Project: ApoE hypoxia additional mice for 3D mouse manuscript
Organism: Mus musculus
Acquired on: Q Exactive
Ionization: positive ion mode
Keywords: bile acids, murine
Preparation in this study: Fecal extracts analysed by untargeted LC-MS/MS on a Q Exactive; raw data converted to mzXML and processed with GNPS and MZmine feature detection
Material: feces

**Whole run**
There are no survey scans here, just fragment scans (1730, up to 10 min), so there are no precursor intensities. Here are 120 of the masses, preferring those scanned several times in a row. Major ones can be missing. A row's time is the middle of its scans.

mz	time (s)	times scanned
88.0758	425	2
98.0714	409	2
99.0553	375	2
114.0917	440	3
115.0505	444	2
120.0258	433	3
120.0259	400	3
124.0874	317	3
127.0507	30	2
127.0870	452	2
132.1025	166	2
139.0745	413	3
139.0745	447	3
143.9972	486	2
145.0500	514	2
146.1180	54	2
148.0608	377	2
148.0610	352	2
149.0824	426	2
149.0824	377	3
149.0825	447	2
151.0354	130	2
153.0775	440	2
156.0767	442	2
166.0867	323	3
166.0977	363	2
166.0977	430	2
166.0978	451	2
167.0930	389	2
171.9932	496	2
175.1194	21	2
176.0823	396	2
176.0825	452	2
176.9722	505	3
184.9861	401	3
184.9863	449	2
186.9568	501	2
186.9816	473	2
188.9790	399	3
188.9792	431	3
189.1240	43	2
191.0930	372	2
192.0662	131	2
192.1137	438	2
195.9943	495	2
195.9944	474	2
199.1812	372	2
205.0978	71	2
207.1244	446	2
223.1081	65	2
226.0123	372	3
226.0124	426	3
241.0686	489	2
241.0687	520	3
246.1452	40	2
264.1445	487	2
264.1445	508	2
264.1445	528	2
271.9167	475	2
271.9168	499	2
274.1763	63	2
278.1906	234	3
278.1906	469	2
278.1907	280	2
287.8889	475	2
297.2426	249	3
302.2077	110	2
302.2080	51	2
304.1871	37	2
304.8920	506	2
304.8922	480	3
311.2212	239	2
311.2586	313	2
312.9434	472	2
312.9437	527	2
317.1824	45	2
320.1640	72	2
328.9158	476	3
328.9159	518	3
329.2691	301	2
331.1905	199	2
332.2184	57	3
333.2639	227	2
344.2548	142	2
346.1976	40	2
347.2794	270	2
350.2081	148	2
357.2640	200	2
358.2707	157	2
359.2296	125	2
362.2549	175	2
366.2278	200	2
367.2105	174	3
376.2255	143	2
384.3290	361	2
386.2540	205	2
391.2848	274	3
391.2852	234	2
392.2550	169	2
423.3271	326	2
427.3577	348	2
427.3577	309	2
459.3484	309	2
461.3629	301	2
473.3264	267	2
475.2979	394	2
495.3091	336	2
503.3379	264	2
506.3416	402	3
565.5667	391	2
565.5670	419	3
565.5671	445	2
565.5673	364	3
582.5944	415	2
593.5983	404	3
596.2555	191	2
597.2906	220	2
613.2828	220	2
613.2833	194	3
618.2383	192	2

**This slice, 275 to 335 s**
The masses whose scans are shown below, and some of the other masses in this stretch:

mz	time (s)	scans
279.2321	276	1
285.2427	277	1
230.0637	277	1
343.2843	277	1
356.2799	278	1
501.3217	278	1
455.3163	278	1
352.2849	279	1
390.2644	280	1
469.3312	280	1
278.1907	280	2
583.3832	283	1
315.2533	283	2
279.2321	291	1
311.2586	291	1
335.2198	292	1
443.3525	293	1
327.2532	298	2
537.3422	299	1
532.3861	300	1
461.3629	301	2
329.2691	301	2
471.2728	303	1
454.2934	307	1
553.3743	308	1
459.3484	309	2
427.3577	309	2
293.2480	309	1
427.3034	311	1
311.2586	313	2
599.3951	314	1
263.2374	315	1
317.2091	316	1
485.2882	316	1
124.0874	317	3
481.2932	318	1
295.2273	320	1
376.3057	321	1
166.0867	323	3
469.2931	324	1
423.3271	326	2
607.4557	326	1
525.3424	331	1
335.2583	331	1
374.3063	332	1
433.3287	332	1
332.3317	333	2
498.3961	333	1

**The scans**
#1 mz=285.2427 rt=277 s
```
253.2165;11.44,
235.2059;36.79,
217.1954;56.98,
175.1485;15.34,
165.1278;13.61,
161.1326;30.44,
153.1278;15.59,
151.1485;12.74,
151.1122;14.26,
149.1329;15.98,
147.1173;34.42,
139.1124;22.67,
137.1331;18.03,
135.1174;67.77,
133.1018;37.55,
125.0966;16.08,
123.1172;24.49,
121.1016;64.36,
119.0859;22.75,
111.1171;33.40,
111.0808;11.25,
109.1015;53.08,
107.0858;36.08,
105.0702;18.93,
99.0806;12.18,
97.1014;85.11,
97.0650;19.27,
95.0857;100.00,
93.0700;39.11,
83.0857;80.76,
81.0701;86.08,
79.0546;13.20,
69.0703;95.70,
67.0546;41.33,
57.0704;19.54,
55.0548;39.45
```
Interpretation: The ion is C17H33O3+. Likely class: Fatty Acyls.
Annotated peaks:
  m/z 253.2165 C16H29O2+ (CH4O lost)
  m/z 235.2059 C16H27O+
  m/z 217.1954 C16H25+
  m/z 153.1278 C10H17O+ (C7H16O2 lost)
  m/z 151.1485 C11H19+ (C6H14O3 lost)
  m/z 151.1122 C10H15O+
  m/z 149.1329 C11H17+
  m/z 147.1173 C11H15+
  m/z 139.1124 C9H15O+ (C8H18O2 lost)
  m/z 137.1331 C10H17+ (C7H16O3 lost)
  m/z 135.1174 C10H15+
  m/z 133.1018 C10H13+
  m/z 125.0966 C8H13O+ (C9H20O2 lost)
  m/z 123.1172 C9H15+ (C8H18O3 lost)
  m/z 121.1016 C9H13+
  m/z 119.0859 C9H11+
  m/z 111.1171 C8H15+ (C9H18O3 lost)
  m/z 111.0808 C7H11O+ (C10H22O2 lost)
  m/z 109.1015 C8H13+ (C9H20O3 lost)
  m/z 107.0858 C8H11+
  m/z 105.0702 C8H9+
  m/z 99.0806 C6H11O+ (C11H22O2 lost)
  m/z 97.1014 C7H13+ (C10H20O3 lost)
  m/z 97.0650 C6H9O+ (C11H24O2 lost)
  m/z 95.0857 C7H11+ (C10H22O3 lost)
  m/z 93.0700 C7H9+
  m/z 83.0857 C6H11+
  m/z 81.0701 C6H9+
  m/z 79.0546 C6H7+
  m/z 69.0703 C5H9+
  m/z 67.0546 C5H7+
  m/z 57.0704 C4H9+
  m/z 55.0548 C4H7+

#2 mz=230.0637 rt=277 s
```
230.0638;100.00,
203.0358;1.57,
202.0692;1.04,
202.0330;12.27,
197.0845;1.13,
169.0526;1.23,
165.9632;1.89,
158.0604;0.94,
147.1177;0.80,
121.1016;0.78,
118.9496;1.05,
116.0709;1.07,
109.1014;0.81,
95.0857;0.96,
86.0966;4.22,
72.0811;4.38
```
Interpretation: Ion C13H12NOS+, likely [M+H]+ of C13H11NOS; structure open.
Chance of each structure for C13H11NOS [M+H]+:
  CCN1C(=O)c2cccc3c(S)ccc1c23 (in silico), p=0.20
  not listed, p=0.80
Annotated peaks:
  m/z 230.0638 precursor
  m/z 202.0692 C12H12NS+ (CO lost)
  m/z 202.0330 C11H8NOS+ (C2H4 lost)
  m/z 169.0526 C11H7NO+•
  m/z 158.0604 C10H8NO+ (C3H4S lost)

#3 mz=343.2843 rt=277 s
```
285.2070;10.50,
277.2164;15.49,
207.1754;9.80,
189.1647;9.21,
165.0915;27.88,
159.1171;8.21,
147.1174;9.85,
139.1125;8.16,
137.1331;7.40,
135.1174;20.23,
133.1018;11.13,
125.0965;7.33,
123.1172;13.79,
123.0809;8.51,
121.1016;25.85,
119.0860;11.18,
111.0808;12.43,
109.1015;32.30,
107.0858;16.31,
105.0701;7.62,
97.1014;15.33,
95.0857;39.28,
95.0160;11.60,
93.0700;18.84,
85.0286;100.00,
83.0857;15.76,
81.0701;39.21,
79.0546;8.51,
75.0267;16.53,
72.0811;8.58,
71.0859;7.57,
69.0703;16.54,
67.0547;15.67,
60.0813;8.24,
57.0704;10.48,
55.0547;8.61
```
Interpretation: Ion C20H39O4+, likely [M+H]+ of C20H38O4; structure open.
Annotated peaks:
  m/z 285.2070 C16H29O4+ (C4H10 lost)
  m/z 277.2164 C18H29O2+
  m/z 165.0915 C10H13O2+
  m/z 159.1171 C12H15+
  m/z 147.1174 C11H15+
  m/z 139.1125 C9H15O+
  m/z 137.1331 C10H17+
  m/z 135.1174 C10H15+
  m/z 133.1018 C10H13+
  m/z 125.0965 C8H13O+
  m/z 123.1172 C9H15+
  m/z 123.0809 C8H11O+
  m/z 121.1016 C9H13+
  m/z 119.0860 C9H11+
  m/z 111.0808 C7H11O+
  m/z 109.1015 C8H13+
  m/z 107.0858 C8H11+
  m/z 105.0701 C8H9+
  m/z 97.1014 C7H13+
  m/z 95.0857 C7H11+
  m/z 93.0700 C7H9+
  m/z 85.0286 C4H5O2+
  m/z 83.0857 C6H11+
  m/z 81.0701 C6H9+
  m/z 79.0546 C6H7+
  m/z 71.0859 C5H11+
  m/z 69.0703 C5H9+
  m/z 67.0547 C5H7+
  m/z 57.0704 C4H9+
  m/z 55.0547 C4H7+

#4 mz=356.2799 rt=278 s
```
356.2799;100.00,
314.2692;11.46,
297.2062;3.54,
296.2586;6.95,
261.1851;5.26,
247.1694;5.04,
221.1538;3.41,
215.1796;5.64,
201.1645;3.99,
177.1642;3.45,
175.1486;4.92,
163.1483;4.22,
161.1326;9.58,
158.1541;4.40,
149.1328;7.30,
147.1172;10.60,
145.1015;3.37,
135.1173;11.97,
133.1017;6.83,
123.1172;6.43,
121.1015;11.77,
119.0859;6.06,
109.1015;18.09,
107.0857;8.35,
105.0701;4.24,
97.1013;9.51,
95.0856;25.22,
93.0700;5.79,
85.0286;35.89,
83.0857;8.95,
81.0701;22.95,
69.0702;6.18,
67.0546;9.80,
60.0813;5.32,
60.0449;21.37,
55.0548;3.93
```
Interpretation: CAR 13:1, C20H37NO4, [M+H]+; acylcarnitine by its class-specific fragments. The chain is known only by its carbons and double bonds.
Annotated peaks:
  m/z 356.2799 precursor
  m/z 314.2692 C18H36NO3+ (C2H2O lost)
  m/z 297.2062 C17H29O4+ (C3H9N lost)
  m/z 296.2586 C18H34NO2+ (C2H4O2 lost)
  m/z 261.1851 C17H25O2+
  m/z 177.1642 C13H21+ (C7H17NO4 lost)
  m/z 175.1486 C13H19+
  m/z 163.1483 C12H19+ (C8H19NO4 lost)
  m/z 161.1326 C12H17+
  m/z 158.1541 C9H20NO+ (C11H18O3 lost)
  m/z 149.1328 C11H17+
  m/z 147.1172 C11H15+
  m/z 145.1015 C11H13+
  m/z 135.1173 C10H15+
  m/z 133.1017 C10H13+
  m/z 123.1172 C9H15+
  m/z 121.1015 C9H13+
  m/z 119.0859 C9H11+
  m/z 109.1015 C8H13+
  m/z 107.0857 C8H11+
  m/z 105.0701 C8H9+
  m/z 97.1013 C7H13+
  m/z 95.0856 C7H11+
  m/z 93.0700 C7H9+
  m/z 85.0286 C4H5O2+
  m/z 83.0857 C6H11+
  m/z 81.0701 C6H9+
  m/z 69.0702 C5H9+
  m/z 67.0546 C5H7+
  m/z 60.0813 C3H10N+
  m/z 60.0449 C2H6NO+
  m/z 55.0548 C4H7+

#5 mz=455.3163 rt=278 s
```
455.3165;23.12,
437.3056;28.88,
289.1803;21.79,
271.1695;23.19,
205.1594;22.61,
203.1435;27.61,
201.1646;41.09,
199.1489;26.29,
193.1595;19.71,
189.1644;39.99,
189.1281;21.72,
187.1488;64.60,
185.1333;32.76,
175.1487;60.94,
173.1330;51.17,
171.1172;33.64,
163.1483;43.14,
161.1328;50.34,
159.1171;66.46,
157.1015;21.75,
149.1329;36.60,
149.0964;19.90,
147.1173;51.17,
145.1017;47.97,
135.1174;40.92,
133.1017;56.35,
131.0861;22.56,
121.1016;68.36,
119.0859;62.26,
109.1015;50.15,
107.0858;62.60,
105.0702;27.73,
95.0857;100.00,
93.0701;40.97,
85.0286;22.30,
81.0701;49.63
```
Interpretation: The ion is C29H43O4+.
Annotated peaks:
  m/z 455.3165 precursor
  m/z 437.3056 C29H41O3+ (H2O lost)
  m/z 289.1803 C18H25O3+ (C11H18O lost)
  m/z 271.1695 C18H23O2+ (C11H20O2 lost)
  m/z 205.1594 C14H21O+
  m/z 203.1435 C14H19O+
  m/z 201.1646 C15H21+
  m/z 199.1489 C15H19+
  m/z 193.1595 C13H21O+
  m/z 189.1644 C14H21+
  m/z 189.1281 C13H17O+
  m/z 187.1488 C14H19+
  m/z 185.1333 C14H17+
  m/z 175.1487 C13H19+
  m/z 173.1330 C13H17+
  m/z 171.1172 C13H15+
  m/z 163.1483 C12H19+
  m/z 161.1328 C12H17+
  m/z 159.1171 C12H15+
  m/z 157.1015 C12H13+
  m/z 149.1329 C11H17+
  m/z 149.0964 C10H13O+
  m/z 147.1173 C11H15+
  m/z 145.1017 C11H13+
  m/z 135.1174 C10H15+
  m/z 133.1017 C10H13+
  m/z 131.0861 C10H11+
  m/z 121.1016 C9H13+
  m/z 119.0859 C9H11+
  m/z 109.1015 C8H13+
  m/z 107.0858 C8H11+
  m/z 105.0702 C8H9+
  m/z 95.0857 C7H11+
  m/z 93.0701 C7H9+
  m/z 85.0286 C4H5O2+
  m/z 81.0701 C6H9+

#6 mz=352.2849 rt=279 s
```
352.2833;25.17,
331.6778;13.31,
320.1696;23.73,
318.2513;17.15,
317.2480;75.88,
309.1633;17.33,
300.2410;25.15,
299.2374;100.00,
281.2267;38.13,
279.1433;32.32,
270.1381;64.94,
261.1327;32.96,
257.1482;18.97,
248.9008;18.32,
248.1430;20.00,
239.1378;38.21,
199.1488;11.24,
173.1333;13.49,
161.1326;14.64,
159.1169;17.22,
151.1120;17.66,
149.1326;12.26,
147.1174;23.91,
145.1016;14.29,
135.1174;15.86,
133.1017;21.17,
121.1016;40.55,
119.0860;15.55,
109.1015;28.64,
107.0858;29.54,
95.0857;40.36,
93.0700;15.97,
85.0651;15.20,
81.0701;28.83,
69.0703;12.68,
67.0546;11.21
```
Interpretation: Ion C21H38NO3+, likely [M+NH4]+ of C21H34O3; structure open.
Chance of each structure for C21H34O3 [M+NH4]+:
  CC(=O)C1CCC2C3CC(O)C4CC(O)CCC4(C)C3CCC12C, p=0.27
  5alpha-pregnan-3alpha,11beta-diol-20-one, CC(=O)C1CCC2C3CCC4CC(O)CCC4(C)C3C(O)CC12C, p=0.20
  3alpha,12alpha-Dihydroxy-5beta-pregnan-20-one, CC(=O)C1CCC2C3CCC4CC(O)CCC4(C)C3CC(O)C12C, p=0.10
  CC(=O)C1CCC2C3CCC4CC(O)(O)CCC4(C)C3CCC12C, p=0.06
  3beta,14beta-dihydroxy-5beta-pregnane-20-one, CC(=O)C1CCC2(O)C3CCC4CC(O)CCC4(C)C3CCC12C, p=0.05
  not listed, p=0.32
Annotated peaks:
  m/z 352.2833 precursor
  m/z 317.2480 C21H33O2+ (H2O + NH3 lost)
  m/z 299.2374 C21H31O+ (2 H2O + NH3 lost)
  m/z 281.2267 C21H29+
  m/z 173.1333 C13H17+
  m/z 161.1326 C12H17+ (C9H21NO3 lost)
  m/z 159.1169 C12H15+
  m/z 151.1120 C10H15O+
  m/z 149.1326 C11H17+
  m/z 147.1174 C11H15+
  m/z 145.1016 C11H13+
  m/z 135.1174 C10H15+
  m/z 133.1017 C10H13+
  m/z 121.1016 C9H13+
  m/z 119.0860 C9H11+
  m/z 109.1015 C8H13+
  m/z 107.0858 C8H11+
  m/z 95.0857 C7H11+
  m/z 93.0700 C7H9+
  m/z 85.0651 C5H9O+
  m/z 81.0701 C6H9+
  m/z 69.0703 C5H9+
  m/z 67.0546 C5H7+

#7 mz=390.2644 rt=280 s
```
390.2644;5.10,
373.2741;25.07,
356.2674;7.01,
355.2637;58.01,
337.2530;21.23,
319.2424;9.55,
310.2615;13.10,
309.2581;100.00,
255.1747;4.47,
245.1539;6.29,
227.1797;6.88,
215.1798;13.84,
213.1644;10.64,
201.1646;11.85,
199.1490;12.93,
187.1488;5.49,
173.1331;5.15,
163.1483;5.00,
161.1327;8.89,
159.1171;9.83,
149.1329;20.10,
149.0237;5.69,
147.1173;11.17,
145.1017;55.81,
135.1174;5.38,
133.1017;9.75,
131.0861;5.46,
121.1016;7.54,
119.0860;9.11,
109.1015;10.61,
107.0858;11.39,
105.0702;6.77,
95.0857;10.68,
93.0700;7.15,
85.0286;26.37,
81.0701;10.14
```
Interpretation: By mass alone: 173.1331 C13H17+, 161.1327 C12H17+, 159.1171 C12H15+, 149.1329 C11H17+, 147.1173 C11H15+, 145.1017 C11H13+, 135.1174 C10H15+, 133.1017 C10H13+, 131.0861 C10H11+, 121.1016 C9H13+, 119.0860 C9H11+, 109.1015 C8H13+, 107.0858 C8H11+, 105.0702 C8H9+, 95.0857 C7H11+, 93.0700 C7H9+, 85.0286 C4H5O2+, 81.0701 C6H9+. Formula: undetermined. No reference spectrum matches.

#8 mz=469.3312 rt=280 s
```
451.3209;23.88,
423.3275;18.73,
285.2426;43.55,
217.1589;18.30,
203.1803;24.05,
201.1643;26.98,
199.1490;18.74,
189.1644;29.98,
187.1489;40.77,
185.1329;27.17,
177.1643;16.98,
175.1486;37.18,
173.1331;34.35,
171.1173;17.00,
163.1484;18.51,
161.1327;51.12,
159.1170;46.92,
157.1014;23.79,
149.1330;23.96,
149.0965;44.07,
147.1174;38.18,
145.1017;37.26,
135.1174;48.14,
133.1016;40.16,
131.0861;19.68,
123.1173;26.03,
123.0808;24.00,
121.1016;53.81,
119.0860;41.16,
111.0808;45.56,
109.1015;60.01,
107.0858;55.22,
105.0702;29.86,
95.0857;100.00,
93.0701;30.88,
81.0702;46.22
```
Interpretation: The ion is C30H45O4+. Likely class: Prenol lipids.
Annotated peaks:
  m/z 451.3209 C30H43O3+ (H2O lost)
  m/z 423.3275 C29H43O2+ (CH2O2 lost)
  m/z 285.2426 C17H33O3+ (C13H12O lost)
  m/z 217.1589 C15H21O+
  m/z 203.1803 C15H23+
  m/z 201.1643 C15H21+
  m/z 199.1490 C15H19+
  m/z 189.1644 C14H21+
  m/z 187.1489 C14H19+
  m/z 185.1329 C14H17+
  m/z 177.1643 C13H21+
  m/z 175.1486 C13H19+
  m/z 173.1331 C13H17+
  m/z 171.1173 C13H15+
  m/z 163.1484 C12H19+
  m/z 161.1327 C12H17+
  m/z 159.1170 C12H15+
  m/z 157.1014 C12H13+
  m/z 149.1330 C11H17+
  m/z 149.0965 C10H13O+
  m/z 147.1174 C11H15+
  m/z 145.1017 C11H13+
  m/z 135.1174 C10H15+
  m/z 133.1016 C10H13+
  m/z 131.0861 C10H11+
  m/z 123.1173 C9H15+
  m/z 123.0808 C8H11O+
  m/z 121.1016 C9H13+
  m/z 119.0860 C9H11+
  m/z 111.0808 C7H11O+
  m/z 109.1015 C8H13+
  m/z 107.0858 C8H11+
  m/z 105.0702 C8H9+
  m/z 95.0857 C7H11+
  m/z 93.0701 C7H9+
  m/z 81.0702 C6H9+

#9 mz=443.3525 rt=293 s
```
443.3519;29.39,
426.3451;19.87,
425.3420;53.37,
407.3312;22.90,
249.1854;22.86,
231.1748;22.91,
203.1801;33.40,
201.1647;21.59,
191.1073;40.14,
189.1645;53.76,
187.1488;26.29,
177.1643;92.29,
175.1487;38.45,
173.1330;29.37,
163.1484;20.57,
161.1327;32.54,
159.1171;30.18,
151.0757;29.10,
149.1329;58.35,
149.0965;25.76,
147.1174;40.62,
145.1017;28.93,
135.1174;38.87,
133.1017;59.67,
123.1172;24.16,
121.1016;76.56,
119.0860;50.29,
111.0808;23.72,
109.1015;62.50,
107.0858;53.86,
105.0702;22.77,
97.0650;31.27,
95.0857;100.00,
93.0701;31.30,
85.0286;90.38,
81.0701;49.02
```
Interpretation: Ion C29H47O3+, likely [M+H]+ of C29H46O3; structure open.
Annotated peaks:
  m/z 443.3519 precursor
  m/z 425.3420 C29H45O2+ (H2O lost)
  m/z 407.3312 C29H43O+ (2 H2O lost)
  m/z 249.1854 C16H25O2+ (C13H22O lost)
  m/z 231.1748 C16H23O+
  m/z 203.1801 C15H23+
  m/z 201.1647 C15H21+
  m/z 191.1073 C12H15O2+
  m/z 189.1645 C14H21+
  m/z 187.1488 C14H19+
  m/z 177.1643 C13H21+
  m/z 175.1487 C13H19+
  m/z 173.1330 C13H17+
  m/z 163.1484 C12H19+
  m/z 161.1327 C12H17+
  m/z 159.1171 C12H15+
  m/z 151.0757 C9H11O2+
  m/z 149.1329 C11H17+
  m/z 149.0965 C10H13O+
  m/z 147.1174 C11H15+
  m/z 145.1017 C11H13+
  m/z 135.1174 C10H15+
  m/z 133.1017 C10H13+
  m/z 123.1172 C9H15+
  m/z 121.1016 C9H13+
  m/z 119.0860 C9H11+
  m/z 111.0808 C7H11O+
  m/z 109.1015 C8H13+
  m/z 107.0858 C8H11+
  m/z 105.0702 C8H9+
  m/z 97.0650 C6H9O+
  m/z 95.0857 C7H11+
  m/z 93.0701 C7H9+
  m/z 85.0286 C4H5O2+
  m/z 81.0701 C6H9+

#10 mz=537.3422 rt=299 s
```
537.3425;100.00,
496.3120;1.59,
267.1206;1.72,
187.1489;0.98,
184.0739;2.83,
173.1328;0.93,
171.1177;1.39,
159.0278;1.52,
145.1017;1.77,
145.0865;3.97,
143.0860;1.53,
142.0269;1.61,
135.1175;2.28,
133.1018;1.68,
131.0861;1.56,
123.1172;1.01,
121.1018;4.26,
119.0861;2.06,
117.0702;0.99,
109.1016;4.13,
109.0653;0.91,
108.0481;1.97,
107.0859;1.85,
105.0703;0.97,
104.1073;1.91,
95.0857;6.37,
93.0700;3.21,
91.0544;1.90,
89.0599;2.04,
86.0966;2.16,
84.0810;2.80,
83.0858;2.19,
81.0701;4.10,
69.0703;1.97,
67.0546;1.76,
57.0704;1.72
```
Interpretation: By mass alone: 173.1328 C13H17+, 171.1177 C13H15+, 145.1017 C11H13+, 145.0865 C7H13O3+, 143.0860 C11H11+, 135.1175 C10H15+, 133.1018 C10H13+, 131.0861 C10H11+, 123.1172 C9H15+, 121.1018 C9H13+, 119.0861 C9H11+, 117.0702 C9H9+, 109.1016 C8H13+, 109.0653 C7H9O+, 107.0859 C8H11+, 105.0703 C8H9+, 104.1073 C5H14NO+, 95.0857 C7H11+, 93.0700 C7H9+, 91.0544 C7H7+, 89.0599 C4H9O2+, 86.0966 C5H12N+, 84.0810 C5H10N+, 83.0858 C6H11+, 81.0701 C6H9+, 69.0703 C5H9+, 67.0546 C5H7+, 57.0704 C4H9+. Commonly read as 104.1073 (choline), 91.0544 (benzyl or tropylium), 89.0599 (polyethylene glycol unit), though other structures fit. Formula: undetermined. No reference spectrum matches.

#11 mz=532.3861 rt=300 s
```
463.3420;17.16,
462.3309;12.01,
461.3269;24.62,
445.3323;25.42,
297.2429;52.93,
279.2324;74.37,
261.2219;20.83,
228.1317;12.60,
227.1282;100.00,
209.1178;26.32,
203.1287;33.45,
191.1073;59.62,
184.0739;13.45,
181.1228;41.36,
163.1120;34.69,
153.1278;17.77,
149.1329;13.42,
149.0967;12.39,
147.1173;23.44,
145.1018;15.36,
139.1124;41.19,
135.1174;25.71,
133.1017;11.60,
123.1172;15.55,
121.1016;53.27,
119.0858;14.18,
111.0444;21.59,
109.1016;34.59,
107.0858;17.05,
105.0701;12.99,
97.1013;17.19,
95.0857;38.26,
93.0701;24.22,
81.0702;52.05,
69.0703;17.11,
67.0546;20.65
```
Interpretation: Ranked ion formulas (unconfirmed): C28H54NO8+, score 0.54. If C28H54NO8+: fragment formulas: 461.3269 C28H45O5+, 297.2429 C18H33O3+, 279.2324 C18H31O2+, 261.2219 C18H29O+, 227.1282 C12H19O4+, 209.1178 C12H17O3+, 203.1287 C10H19O4+, 191.1073 C12H15O2+, 181.1228 C11H17O2+, 163.1120 C11H15O+, 153.1278 C10H17O+, 149.1329 C11H17+, 149.0967 C10H13O+, 147.1173 C11H15+, 145.1018 C11H13+, 139.1124 C9H15O+, 135.1174 C10H15+, 133.1017 C10H13+, 123.1172 C9H15+, 121.1016 C9H13+, 119.0858 C9H11+, 111.0444 C6H7O2+, 109.1016 C8H13+, 107.0858 C8H11+, 105.0701 C8H9+, 97.1013 C7H13+, 95.0857 C7H11+, 93.0701 C7H9+, 81.0702 C6H9+, 69.0703 C5H9+, 67.0546 C5H7+. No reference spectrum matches.

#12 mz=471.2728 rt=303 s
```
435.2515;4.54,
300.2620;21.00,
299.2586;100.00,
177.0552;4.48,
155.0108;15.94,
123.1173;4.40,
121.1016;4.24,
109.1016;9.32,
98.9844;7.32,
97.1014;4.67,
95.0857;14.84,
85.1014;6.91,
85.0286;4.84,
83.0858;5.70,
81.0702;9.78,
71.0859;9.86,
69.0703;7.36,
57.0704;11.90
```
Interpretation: Probably LPG 15:0, C21H43O9P, as [M+H]+.
Annotated peaks:
  m/z 435.2515 C21H40O7P+ (2 H2O lost)
  m/z 299.2586 C18H35O3+ (C3H9O6P lost)
  m/z 177.0552 C10H9O3+
  m/z 155.0108 C3H8O5P+
  m/z 123.1173 C9H15+
  m/z 121.1016 C9H13+
  m/z 109.1016 C8H13+
  m/z 98.9844 H4O4P+
  m/z 97.1014 C7H13+
  m/z 95.0857 C7H11+
  m/z 85.1014 C6H13+
  m/z 85.0286 C4H5O2+
  m/z 83.0858 C6H11+
  m/z 81.0702 C6H9+
  m/z 71.0859 C5H11+
  m/z 69.0703 C5H9+
  m/z 57.0704 C4H9+

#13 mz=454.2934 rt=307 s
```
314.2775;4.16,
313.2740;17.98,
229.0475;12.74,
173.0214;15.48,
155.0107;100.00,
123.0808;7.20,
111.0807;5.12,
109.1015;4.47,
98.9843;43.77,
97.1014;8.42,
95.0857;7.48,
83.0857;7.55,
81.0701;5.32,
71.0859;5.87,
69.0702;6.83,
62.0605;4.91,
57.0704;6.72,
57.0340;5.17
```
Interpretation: The ion is C21H45NO7P+. Likely class: Glycerophospholipids. A better scan would help confirm this.
Annotated peaks:
  m/z 313.2740 C19H37O3+ (C2H8NO4P lost)
  m/z 229.0475 C6H14O7P+
  m/z 173.0214 C3H10O6P+
  m/z 155.0107 C3H8O5P+
  m/z 123.0808 C8H11O+
  m/z 111.0807 C7H11O+
  m/z 109.1015 C8H13+
  m/z 98.9843 H4O4P+
  m/z 97.1014 C7H13+
  m/z 95.0857 C7H11+
  m/z 83.0857 C6H11+
  m/z 81.0701 C6H9+
  m/z 71.0859 C5H11+
  m/z 69.0702 C5H9+
  m/z 62.0605 C2H8NO+
  m/z 57.0704 C4H9+
  m/z 57.0340 C3H5O+

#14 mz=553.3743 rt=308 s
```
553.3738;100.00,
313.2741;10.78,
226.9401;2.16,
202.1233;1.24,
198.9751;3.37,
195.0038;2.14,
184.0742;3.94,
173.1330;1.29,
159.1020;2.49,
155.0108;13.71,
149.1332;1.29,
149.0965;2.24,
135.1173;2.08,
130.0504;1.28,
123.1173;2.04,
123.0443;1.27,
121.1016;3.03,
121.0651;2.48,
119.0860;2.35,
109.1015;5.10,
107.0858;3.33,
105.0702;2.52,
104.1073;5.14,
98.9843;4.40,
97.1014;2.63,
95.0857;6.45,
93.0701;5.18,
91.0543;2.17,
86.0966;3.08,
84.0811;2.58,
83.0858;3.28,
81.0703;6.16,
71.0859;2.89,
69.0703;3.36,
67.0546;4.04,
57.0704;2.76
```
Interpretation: By mass alone: 173.1330 C13H17+, 159.1020 C8H15O3+, 149.1332 C11H17+, 149.0965 C10H13O+, 135.1173 C10H15+, 130.0504 C5H8NO3+, 123.1173 C9H15+, 123.0443 C7H7O2+, 121.1016 C9H13+, 121.0651 C8H9O+, 119.0860 C9H11+, 109.1015 C8H13+, 107.0858 C8H11+, 105.0702 C8H9+, 104.1073 C5H14NO+, 97.1014 C7H13+, 95.0857 C7H11+, 93.0701 C7H9+, 91.0543 C7H7+, 86.0966 C5H12N+, 84.0811 C5H10N+, 83.0858 C6H11+, 81.0703 C6H9+, 71.0859 C5H11+, 69.0703 C5H9+, 67.0546 C5H7+, 57.0704 C4H9+. Commonly read as 104.1073 (choline), 91.0543 (benzyl or tropylium), 84.0811 (lysine or pipecolate immonium), though other structures fit. Formula: undetermined. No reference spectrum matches.

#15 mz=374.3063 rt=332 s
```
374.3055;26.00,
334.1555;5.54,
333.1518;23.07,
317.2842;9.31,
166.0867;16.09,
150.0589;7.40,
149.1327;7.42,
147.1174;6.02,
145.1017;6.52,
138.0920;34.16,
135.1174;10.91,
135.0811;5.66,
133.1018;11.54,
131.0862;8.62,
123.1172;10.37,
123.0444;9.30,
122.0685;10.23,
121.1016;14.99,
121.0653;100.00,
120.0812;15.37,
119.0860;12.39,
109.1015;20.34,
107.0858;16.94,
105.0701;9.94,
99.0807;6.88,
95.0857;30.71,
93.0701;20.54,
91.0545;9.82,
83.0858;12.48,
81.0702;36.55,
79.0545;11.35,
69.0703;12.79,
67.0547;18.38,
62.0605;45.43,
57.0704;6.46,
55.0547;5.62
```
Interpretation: Lipid: NAE 22:5 (C24H39NO2, [M+H]+).
Annotated peaks:
  m/z 374.3055 precursor
  m/z 317.2842 C22H37O+ (C2H3NO lost)
  m/z 166.0867 C9H12NO2+
  m/z 149.1327 C11H17+
  m/z 147.1174 C11H15+
  m/z 145.1017 C11H13+
  m/z 138.0920 C8H12NO+
  m/z 135.1174 C10H15+
  m/z 135.0811 C9H11O+
  m/z 133.1018 C10H13+
  m/z 131.0862 C10H11+
  m/z 123.1172 C9H15+
  m/z 123.0444 C7H7O2+
  m/z 121.1016 C9H13+
  m/z 121.0653 C8H9O+
  m/z 120.0812 C8H10N+
  m/z 119.0860 C9H11+
  m/z 109.1015 C8H13+
  m/z 107.0858 C8H11+
  m/z 105.0701 C8H9+
  m/z 99.0807 C6H11O+
  m/z 95.0857 C7H11+
  m/z 93.0701 C7H9+
  m/z 91.0545 C7H7+
  m/z 83.0858 C6H11+
  m/z 81.0702 C6H9+
  m/z 79.0545 C6H7+
  m/z 69.0703 C5H9+
  m/z 67.0547 C5H7+
  m/z 62.0605 C2H8NO+
  m/z 57.0704 C4H9+
  m/z 55.0547 C4H7+

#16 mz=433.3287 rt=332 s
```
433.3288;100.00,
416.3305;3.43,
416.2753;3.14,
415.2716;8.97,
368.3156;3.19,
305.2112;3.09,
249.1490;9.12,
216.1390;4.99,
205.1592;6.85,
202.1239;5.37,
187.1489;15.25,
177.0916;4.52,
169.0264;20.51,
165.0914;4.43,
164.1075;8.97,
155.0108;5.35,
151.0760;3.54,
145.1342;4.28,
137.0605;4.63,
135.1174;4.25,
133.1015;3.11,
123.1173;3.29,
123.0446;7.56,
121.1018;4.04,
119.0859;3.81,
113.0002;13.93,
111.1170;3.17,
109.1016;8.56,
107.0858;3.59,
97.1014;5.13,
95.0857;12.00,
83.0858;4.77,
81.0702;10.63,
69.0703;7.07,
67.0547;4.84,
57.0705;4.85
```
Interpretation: By mass alone: 164.1075 C10H14NO+, 151.0760 C9H11O2+, 145.1342 C7H17N2O+, 137.0605 C8H9O2+, 135.1174 C10H15+, 133.1015 C10H13+, 123.1173 C9H15+, 123.0446 C7H7O2+, 121.1018 C9H13+, 119.0859 C9H11+, 111.1170 C8H15+, 109.1016 C8H13+, 107.0858 C8H11+, 97.1014 C7H13+, 95.0857 C7H11+, 83.0858 C6H11+, 81.0702 C6H9+, 69.0703 C5H9+, 67.0547 C5H7+, 57.0705 C4H9+. Formula: undetermined. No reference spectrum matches.

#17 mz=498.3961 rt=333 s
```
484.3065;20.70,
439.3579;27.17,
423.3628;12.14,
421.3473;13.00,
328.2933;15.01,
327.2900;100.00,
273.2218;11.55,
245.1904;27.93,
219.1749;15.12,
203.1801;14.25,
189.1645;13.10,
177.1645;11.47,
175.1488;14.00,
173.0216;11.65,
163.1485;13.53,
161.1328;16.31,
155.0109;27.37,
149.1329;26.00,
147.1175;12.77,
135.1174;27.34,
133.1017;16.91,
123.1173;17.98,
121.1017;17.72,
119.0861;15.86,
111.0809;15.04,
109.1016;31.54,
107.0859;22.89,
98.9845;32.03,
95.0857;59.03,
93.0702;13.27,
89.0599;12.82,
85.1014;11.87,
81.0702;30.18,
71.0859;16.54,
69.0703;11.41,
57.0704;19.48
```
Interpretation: By mass alone: 163.1485 C12H19+, 161.1328 C12H17+, 149.1329 C11H17+, 147.1175 C11H15+, 135.1174 C10H15+, 133.1017 C10H13+, 123.1173 C9H15+, 121.1017 C9H13+, 119.0861 C9H11+, 111.0809 C7H11O+, 109.1016 C8H13+, 107.0859 C8H11+, 95.0857 C7H11+, 93.0702 C7H9+, 89.0599 C4H9O2+, 85.1014 C6H13+, 81.0702 C6H9+, 71.0859 C5H11+, 69.0703 C5H9+, 57.0704 C4H9+. Formula: undetermined. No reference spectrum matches.

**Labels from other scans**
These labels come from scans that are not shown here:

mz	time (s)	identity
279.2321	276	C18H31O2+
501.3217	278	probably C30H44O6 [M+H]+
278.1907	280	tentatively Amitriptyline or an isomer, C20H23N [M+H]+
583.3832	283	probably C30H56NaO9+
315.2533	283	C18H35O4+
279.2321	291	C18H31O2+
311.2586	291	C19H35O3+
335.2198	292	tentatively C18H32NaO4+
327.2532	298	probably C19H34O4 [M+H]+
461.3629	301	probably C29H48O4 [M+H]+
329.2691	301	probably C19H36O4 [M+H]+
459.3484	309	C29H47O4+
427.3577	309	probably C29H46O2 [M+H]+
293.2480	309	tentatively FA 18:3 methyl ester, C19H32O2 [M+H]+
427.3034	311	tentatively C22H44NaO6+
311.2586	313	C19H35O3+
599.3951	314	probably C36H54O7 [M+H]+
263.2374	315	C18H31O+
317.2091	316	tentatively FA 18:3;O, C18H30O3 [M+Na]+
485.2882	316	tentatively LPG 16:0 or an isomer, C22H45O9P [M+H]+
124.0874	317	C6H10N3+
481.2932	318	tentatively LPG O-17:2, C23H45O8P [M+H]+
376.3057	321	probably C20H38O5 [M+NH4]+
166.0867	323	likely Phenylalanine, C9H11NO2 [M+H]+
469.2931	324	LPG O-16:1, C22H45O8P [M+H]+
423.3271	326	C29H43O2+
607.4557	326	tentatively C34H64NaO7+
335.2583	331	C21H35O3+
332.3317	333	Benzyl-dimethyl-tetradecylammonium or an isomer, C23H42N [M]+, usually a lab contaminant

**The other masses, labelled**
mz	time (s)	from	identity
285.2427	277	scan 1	C17H33O3+
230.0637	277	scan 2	probably C13H11NOS [M+H]+
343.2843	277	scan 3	probably C20H38O4 [M+H]+
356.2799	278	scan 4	CAR 13:1, C20H37NO4 [M+H]+
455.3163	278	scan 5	C29H43O4+
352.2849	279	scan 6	probably C21H34O3 [M+NH4]+
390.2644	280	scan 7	unassigned
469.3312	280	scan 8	C30H45O4+
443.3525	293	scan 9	probably C29H46O3 [M+H]+
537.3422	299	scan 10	unassigned
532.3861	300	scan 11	unassigned
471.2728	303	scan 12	likely LPG 15:0, C21H43O9P [M+H]+
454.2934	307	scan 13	probably C21H45NO7P+
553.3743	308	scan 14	unassigned
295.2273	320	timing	probably [M+H]+ of the molecule that gives 317.2091 (tentatively FA 18:3;O)
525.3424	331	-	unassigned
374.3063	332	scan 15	NAE 22:5, C24H39NO2 [M+H]+
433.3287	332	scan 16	unassigned
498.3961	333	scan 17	unassigned

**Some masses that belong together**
- At 316 s, 2 masses probably come from one molecule, tentatively FA 18:3;O (C18H30O3): 317.2091 [M+Na]+ and 295.2273 [M+H]+.